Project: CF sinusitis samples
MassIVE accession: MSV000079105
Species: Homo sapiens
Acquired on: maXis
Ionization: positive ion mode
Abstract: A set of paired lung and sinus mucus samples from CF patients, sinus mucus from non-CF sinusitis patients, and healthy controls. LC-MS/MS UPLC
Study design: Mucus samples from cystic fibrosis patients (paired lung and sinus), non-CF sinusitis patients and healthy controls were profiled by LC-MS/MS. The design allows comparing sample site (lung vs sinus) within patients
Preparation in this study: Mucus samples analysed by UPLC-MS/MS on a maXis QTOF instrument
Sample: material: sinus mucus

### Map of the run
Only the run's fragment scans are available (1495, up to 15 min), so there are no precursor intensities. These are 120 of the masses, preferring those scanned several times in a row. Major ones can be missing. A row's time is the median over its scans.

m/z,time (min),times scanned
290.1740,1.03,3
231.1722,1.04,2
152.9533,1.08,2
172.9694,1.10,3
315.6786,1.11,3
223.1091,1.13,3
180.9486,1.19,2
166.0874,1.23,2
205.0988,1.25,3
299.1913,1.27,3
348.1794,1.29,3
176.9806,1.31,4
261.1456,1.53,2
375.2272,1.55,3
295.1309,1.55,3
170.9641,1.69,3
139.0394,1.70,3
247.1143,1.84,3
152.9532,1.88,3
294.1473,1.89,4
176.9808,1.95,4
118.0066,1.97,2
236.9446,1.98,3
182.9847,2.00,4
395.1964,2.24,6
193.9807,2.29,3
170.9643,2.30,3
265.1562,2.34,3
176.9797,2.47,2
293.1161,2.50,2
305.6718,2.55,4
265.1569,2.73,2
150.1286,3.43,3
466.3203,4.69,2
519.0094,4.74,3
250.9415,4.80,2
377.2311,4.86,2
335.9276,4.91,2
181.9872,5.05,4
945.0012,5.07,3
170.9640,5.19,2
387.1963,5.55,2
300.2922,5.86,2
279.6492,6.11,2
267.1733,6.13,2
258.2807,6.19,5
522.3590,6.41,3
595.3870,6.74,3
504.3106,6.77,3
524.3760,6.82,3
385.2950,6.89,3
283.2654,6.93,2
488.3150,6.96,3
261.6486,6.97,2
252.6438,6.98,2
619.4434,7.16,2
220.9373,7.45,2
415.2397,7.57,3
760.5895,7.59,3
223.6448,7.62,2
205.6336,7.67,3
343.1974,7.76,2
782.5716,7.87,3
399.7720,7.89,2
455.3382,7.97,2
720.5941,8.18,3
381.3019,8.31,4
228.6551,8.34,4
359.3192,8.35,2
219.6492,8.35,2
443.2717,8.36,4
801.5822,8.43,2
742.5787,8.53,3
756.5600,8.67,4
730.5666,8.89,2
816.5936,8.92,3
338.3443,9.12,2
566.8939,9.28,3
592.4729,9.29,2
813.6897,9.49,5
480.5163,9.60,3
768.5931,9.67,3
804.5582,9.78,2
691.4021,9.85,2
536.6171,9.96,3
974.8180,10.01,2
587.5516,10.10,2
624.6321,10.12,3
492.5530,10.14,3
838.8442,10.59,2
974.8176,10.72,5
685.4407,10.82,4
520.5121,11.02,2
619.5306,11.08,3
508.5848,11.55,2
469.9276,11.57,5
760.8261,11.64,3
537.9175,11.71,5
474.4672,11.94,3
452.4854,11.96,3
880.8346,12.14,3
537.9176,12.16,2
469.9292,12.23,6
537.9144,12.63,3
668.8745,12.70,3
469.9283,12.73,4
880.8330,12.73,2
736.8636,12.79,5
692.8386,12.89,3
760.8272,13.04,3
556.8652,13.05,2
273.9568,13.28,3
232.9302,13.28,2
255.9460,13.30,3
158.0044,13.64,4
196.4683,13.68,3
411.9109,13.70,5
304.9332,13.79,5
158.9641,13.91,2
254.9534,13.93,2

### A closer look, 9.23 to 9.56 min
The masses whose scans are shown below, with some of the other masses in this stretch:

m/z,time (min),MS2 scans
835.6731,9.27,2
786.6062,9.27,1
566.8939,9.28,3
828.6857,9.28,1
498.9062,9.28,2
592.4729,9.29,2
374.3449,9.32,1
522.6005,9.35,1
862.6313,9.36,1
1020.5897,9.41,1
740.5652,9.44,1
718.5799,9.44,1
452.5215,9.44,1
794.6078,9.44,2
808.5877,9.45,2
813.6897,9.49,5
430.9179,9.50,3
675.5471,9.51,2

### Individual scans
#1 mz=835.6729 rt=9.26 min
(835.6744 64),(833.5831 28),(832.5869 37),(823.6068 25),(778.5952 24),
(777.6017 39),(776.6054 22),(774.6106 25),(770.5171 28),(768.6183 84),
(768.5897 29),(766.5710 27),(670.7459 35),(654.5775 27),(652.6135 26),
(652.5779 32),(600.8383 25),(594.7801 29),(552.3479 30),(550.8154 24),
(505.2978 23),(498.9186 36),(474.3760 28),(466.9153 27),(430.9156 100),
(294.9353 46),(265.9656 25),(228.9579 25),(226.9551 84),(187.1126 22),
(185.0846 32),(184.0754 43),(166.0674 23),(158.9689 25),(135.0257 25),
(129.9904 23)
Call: Ion formula probably C47H93N2NaO6P+. Another ion of the same compound would help confirm this.

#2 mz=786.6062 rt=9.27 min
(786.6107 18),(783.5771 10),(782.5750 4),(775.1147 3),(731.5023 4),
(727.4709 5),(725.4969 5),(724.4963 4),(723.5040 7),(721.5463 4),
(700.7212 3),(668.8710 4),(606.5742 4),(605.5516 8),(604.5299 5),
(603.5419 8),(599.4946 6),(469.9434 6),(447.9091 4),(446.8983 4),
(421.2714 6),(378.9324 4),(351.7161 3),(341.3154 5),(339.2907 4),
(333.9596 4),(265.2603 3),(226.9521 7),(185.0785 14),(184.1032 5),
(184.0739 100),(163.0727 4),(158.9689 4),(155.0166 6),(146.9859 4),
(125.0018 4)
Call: Ion formula C44H85NO8P+; adduct and structure open. Likely class: Glycerophospholipids.
Peak assignments: 786.6107: C44H85NO8P+ precursor | 605.5516: C39H73O4+ | 421.2714: C21H42O6P+ | 184.0739: C5H15NO4P+

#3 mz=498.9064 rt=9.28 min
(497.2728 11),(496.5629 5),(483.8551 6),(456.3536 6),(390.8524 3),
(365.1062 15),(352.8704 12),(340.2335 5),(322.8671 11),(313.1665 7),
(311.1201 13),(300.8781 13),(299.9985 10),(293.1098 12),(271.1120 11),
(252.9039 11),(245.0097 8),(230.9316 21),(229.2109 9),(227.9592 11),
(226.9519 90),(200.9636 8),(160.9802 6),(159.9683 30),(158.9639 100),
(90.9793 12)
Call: Likely inorganic or metal-containing ion. This scan alone may not settle the call.

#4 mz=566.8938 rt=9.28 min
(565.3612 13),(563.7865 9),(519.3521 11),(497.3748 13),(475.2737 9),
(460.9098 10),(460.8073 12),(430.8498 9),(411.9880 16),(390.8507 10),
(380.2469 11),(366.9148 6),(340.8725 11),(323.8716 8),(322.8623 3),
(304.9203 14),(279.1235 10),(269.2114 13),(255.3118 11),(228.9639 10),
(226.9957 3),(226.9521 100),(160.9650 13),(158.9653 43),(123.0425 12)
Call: Likely inorganic or metal-containing ion.

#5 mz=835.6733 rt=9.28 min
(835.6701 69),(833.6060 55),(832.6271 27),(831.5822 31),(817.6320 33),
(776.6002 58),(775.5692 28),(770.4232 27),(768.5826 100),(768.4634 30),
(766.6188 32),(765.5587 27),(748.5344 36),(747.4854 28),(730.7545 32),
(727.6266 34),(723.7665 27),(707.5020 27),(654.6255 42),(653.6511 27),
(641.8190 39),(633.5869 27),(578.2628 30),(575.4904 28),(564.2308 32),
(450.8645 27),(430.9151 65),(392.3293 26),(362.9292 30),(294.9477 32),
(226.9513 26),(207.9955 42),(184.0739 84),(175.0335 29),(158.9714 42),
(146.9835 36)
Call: Ion formula probably C47H93N2NaO6P+. Another ion of the same compound would help confirm this. Much of the strong signal is not assigned to this ion.

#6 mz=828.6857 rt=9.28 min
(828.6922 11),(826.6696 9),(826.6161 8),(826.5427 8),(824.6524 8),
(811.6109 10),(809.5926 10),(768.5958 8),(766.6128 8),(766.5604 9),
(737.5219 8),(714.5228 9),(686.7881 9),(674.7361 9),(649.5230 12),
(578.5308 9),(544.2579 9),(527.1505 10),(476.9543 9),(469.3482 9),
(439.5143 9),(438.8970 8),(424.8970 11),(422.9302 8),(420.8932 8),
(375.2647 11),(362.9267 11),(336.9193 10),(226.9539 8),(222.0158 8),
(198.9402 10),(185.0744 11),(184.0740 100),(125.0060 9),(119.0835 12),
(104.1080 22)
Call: Level 3: PC O-40:2 | C48H94NO7P | [M+H]+.
Peak assignments: 828.6922: C48H95NO7P+ precursor | 766.6128: C45H85NO6P+ | 649.5230: C36H74O7P+ | 578.5308: C33H73NO4P+ | 469.3482: C27H50O4P+ | 184.0740: C5H15NO4P+ | 104.1080: C5H14NO+

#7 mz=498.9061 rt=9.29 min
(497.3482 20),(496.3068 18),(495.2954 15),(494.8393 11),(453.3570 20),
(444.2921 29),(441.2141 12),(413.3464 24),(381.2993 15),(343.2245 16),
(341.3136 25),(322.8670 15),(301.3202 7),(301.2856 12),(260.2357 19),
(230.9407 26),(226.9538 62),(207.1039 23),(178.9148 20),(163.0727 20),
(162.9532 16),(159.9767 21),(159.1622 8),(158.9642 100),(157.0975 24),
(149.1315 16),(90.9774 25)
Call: Likely inorganic or metal-containing ion. This scan alone may not settle the call.

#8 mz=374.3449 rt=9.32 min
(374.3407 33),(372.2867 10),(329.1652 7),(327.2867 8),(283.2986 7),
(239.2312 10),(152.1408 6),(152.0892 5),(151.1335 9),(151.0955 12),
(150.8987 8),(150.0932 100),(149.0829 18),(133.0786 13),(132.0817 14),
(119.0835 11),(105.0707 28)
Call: No confident match or formula.

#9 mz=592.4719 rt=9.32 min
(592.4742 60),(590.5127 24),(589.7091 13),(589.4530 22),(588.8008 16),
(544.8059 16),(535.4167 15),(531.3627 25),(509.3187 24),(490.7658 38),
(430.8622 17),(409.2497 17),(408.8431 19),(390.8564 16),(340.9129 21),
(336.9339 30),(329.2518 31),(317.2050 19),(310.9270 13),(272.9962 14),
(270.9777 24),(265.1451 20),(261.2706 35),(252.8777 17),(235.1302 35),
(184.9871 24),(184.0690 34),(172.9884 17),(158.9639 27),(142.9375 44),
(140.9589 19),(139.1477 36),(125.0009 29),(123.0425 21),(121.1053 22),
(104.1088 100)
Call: Ion formula probably C32H67NO6P+. This scan alone may not settle the call. Much of the strong signal is not assigned to this ion.

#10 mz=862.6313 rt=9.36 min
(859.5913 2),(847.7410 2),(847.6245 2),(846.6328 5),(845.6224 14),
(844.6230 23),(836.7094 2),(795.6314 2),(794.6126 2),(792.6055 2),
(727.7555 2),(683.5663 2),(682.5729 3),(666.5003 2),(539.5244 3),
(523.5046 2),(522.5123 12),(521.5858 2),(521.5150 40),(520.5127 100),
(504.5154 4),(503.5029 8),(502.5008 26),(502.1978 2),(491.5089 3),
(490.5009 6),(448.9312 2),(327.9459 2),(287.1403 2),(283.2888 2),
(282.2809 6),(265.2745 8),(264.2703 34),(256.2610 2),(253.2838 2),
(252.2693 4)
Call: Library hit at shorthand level: Hex2Cer 18:1;O2/16:0 | C46H87NO13 | [M+H]+.
Peak assignments: 845.6224: C46H87NO12+• | 844.6230: C46H86NO12+ | 683.5663: C44H75O5+ | 520.5127: C34H66NO2+ | 504.5154: C34H66NO+ | 502.5008: C34H64NO+ | 490.5009: C33H64NO+ | 282.2809: C18H36NO+ | 264.2703: C18H34N+ | 252.2693: C17H34N+

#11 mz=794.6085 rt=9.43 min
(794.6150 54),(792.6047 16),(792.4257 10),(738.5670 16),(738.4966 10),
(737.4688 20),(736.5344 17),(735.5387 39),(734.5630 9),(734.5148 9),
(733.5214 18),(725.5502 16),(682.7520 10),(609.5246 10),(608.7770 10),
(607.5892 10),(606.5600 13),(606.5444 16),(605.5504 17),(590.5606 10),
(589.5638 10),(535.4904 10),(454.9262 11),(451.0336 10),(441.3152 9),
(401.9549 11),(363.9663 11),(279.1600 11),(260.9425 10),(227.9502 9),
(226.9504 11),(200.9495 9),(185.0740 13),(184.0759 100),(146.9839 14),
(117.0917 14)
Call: Tentatively the lipid PC O-38:5 (C46H84NO7P, [M+H]+). This scan alone may not settle the call.
Peak assignments: 794.6150: C46H85NO7P+ precursor | 736.5344: C42H75NO7P+ | 735.5387: C43H76O7P+ | 725.5502: C42H78O7P+ | 606.5600: C35H77NO4P+ | 605.5504: C39H73O4+ | 589.5638: C42H71N+• | 441.3152: C25H46O4P+ | 279.1600: C16H23O4+ | 184.0759: C12H10NO+ | 117.0917: C6H13O2+

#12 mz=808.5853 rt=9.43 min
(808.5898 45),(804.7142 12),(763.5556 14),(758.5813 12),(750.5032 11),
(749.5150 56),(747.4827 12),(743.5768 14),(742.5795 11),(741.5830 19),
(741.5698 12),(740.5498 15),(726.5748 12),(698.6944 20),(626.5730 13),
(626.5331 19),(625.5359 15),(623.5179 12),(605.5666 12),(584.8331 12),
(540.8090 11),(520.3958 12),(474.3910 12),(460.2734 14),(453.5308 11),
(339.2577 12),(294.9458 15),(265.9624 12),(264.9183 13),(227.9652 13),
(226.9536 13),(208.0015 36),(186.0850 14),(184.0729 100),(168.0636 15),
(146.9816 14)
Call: Ion formula probably C44H84NNaO8P+. Another ion of the same compound would help confirm this.

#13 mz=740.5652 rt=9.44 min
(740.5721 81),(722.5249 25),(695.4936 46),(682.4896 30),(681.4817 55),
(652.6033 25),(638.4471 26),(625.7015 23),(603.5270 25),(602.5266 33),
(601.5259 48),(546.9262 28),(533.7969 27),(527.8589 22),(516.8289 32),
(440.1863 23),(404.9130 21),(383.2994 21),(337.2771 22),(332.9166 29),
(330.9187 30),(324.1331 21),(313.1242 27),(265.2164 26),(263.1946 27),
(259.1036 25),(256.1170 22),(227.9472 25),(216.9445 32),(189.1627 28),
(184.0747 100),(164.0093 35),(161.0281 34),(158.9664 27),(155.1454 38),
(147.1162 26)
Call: ether phosphatidylcholine; PC O-34:4; C42H78NO7P; [M+H]+.
Peak assignments: 722.5249: C42H75O7P+• | 602.5266: C39H70O4+• | 337.2771: C21H37O3+ | 265.2164: C17H29O2+ | 184.0747: C5H15NO4P+

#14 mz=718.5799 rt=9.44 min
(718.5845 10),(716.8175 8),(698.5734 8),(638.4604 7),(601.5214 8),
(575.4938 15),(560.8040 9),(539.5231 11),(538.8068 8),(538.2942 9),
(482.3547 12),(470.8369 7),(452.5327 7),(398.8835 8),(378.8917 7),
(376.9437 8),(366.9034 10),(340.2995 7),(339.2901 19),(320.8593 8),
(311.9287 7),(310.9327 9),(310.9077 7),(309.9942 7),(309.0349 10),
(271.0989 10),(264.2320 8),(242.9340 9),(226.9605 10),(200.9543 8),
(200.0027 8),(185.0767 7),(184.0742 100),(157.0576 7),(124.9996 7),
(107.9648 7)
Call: ether phosphatidylcholine; PC O-32:1; C40H80NO7P; [M+H]+.
Peak assignments: 718.5845: C40H81NO7P+ precursor | 601.5214: C39H69O4+ | 539.5231: C38H67O+ | 339.2901: C21H39O3+ | 184.0742: C5H15NO4P+ | 124.9996: C2H6O4P+

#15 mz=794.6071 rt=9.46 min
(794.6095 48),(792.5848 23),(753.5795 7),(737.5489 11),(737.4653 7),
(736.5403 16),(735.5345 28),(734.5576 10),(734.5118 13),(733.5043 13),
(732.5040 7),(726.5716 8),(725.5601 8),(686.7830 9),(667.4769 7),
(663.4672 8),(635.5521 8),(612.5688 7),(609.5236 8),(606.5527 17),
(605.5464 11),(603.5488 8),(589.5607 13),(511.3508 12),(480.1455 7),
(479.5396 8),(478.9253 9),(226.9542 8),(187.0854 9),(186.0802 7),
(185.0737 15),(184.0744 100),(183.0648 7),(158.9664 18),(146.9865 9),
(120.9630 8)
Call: Tentatively the lipid PC O-38:5 (C46H84NO7P, [M+H]+). This scan alone may not settle the call.
Peak assignments: 794.6095: C46H85NO7P+ precursor | 753.5795: C44H82O7P+ | 737.5489: C43H78O7P+ | 736.5403: C43H77O7P+• | 735.5345: C43H76O7P+ | 667.4769: C38H68O7P+ | 609.5236: C34H74O6P+ | 603.5488: C36H76O4P+ | 184.0744: C5H15NO4P+

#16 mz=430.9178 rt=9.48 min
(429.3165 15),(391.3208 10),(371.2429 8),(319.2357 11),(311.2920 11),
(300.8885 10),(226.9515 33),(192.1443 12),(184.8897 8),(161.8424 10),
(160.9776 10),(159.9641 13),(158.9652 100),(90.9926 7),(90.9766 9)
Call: Likely salt cluster ion.

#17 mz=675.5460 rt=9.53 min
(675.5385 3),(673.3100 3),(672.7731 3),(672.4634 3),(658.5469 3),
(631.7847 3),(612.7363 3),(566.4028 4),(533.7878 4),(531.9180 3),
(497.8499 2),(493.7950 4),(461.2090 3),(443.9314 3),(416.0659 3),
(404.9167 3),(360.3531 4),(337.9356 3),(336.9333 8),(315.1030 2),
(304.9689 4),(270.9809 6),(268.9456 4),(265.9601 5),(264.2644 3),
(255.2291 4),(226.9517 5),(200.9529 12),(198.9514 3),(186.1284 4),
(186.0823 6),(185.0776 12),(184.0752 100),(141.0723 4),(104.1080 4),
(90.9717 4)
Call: sphingomyelin; SM 32:1;O2; C37H75N2O6P; [M+H]+.
Peak assignments: 186.1284: C13H16N+ | 184.0752: C5H15NO4P+

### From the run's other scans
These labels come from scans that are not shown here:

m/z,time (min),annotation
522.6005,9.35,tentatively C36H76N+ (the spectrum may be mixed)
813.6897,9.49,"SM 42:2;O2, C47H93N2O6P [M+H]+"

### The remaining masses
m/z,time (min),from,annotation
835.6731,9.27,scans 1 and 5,tentatively C47H93N2NaO6P+
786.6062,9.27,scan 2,C44H85NO8P+
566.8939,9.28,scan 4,probably an inorganic or metal-containing ion
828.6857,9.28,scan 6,"PC O-40:2, C48H94NO7P [M+H]+"
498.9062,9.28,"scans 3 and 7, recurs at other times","probably an inorganic or metal-containing ion (perhaps background, or a peak's tail)"
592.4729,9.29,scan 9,tentatively C32H67NO6P+ (the spectrum may be mixed)
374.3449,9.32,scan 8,not assigned
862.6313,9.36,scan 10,"putatively Hex2Cer 18:1;O2/16:0, C46H87NO13 [M+H]+"
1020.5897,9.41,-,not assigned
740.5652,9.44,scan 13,"PC O-34:4, C42H78NO7P [M+H]+"
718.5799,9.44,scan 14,"PC O-32:1, C40H80NO7P [M+H]+"
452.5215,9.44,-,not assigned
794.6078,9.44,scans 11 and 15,"tentatively PC O-38:5, C46H84NO7P [M+H]+"
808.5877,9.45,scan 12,tentatively C44H84NNaO8P+
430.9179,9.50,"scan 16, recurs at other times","probably a salt cluster ion (perhaps background, or a peak's tail)"
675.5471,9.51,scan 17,"SM 32:1;O2, C37H75N2O6P [M+H]+"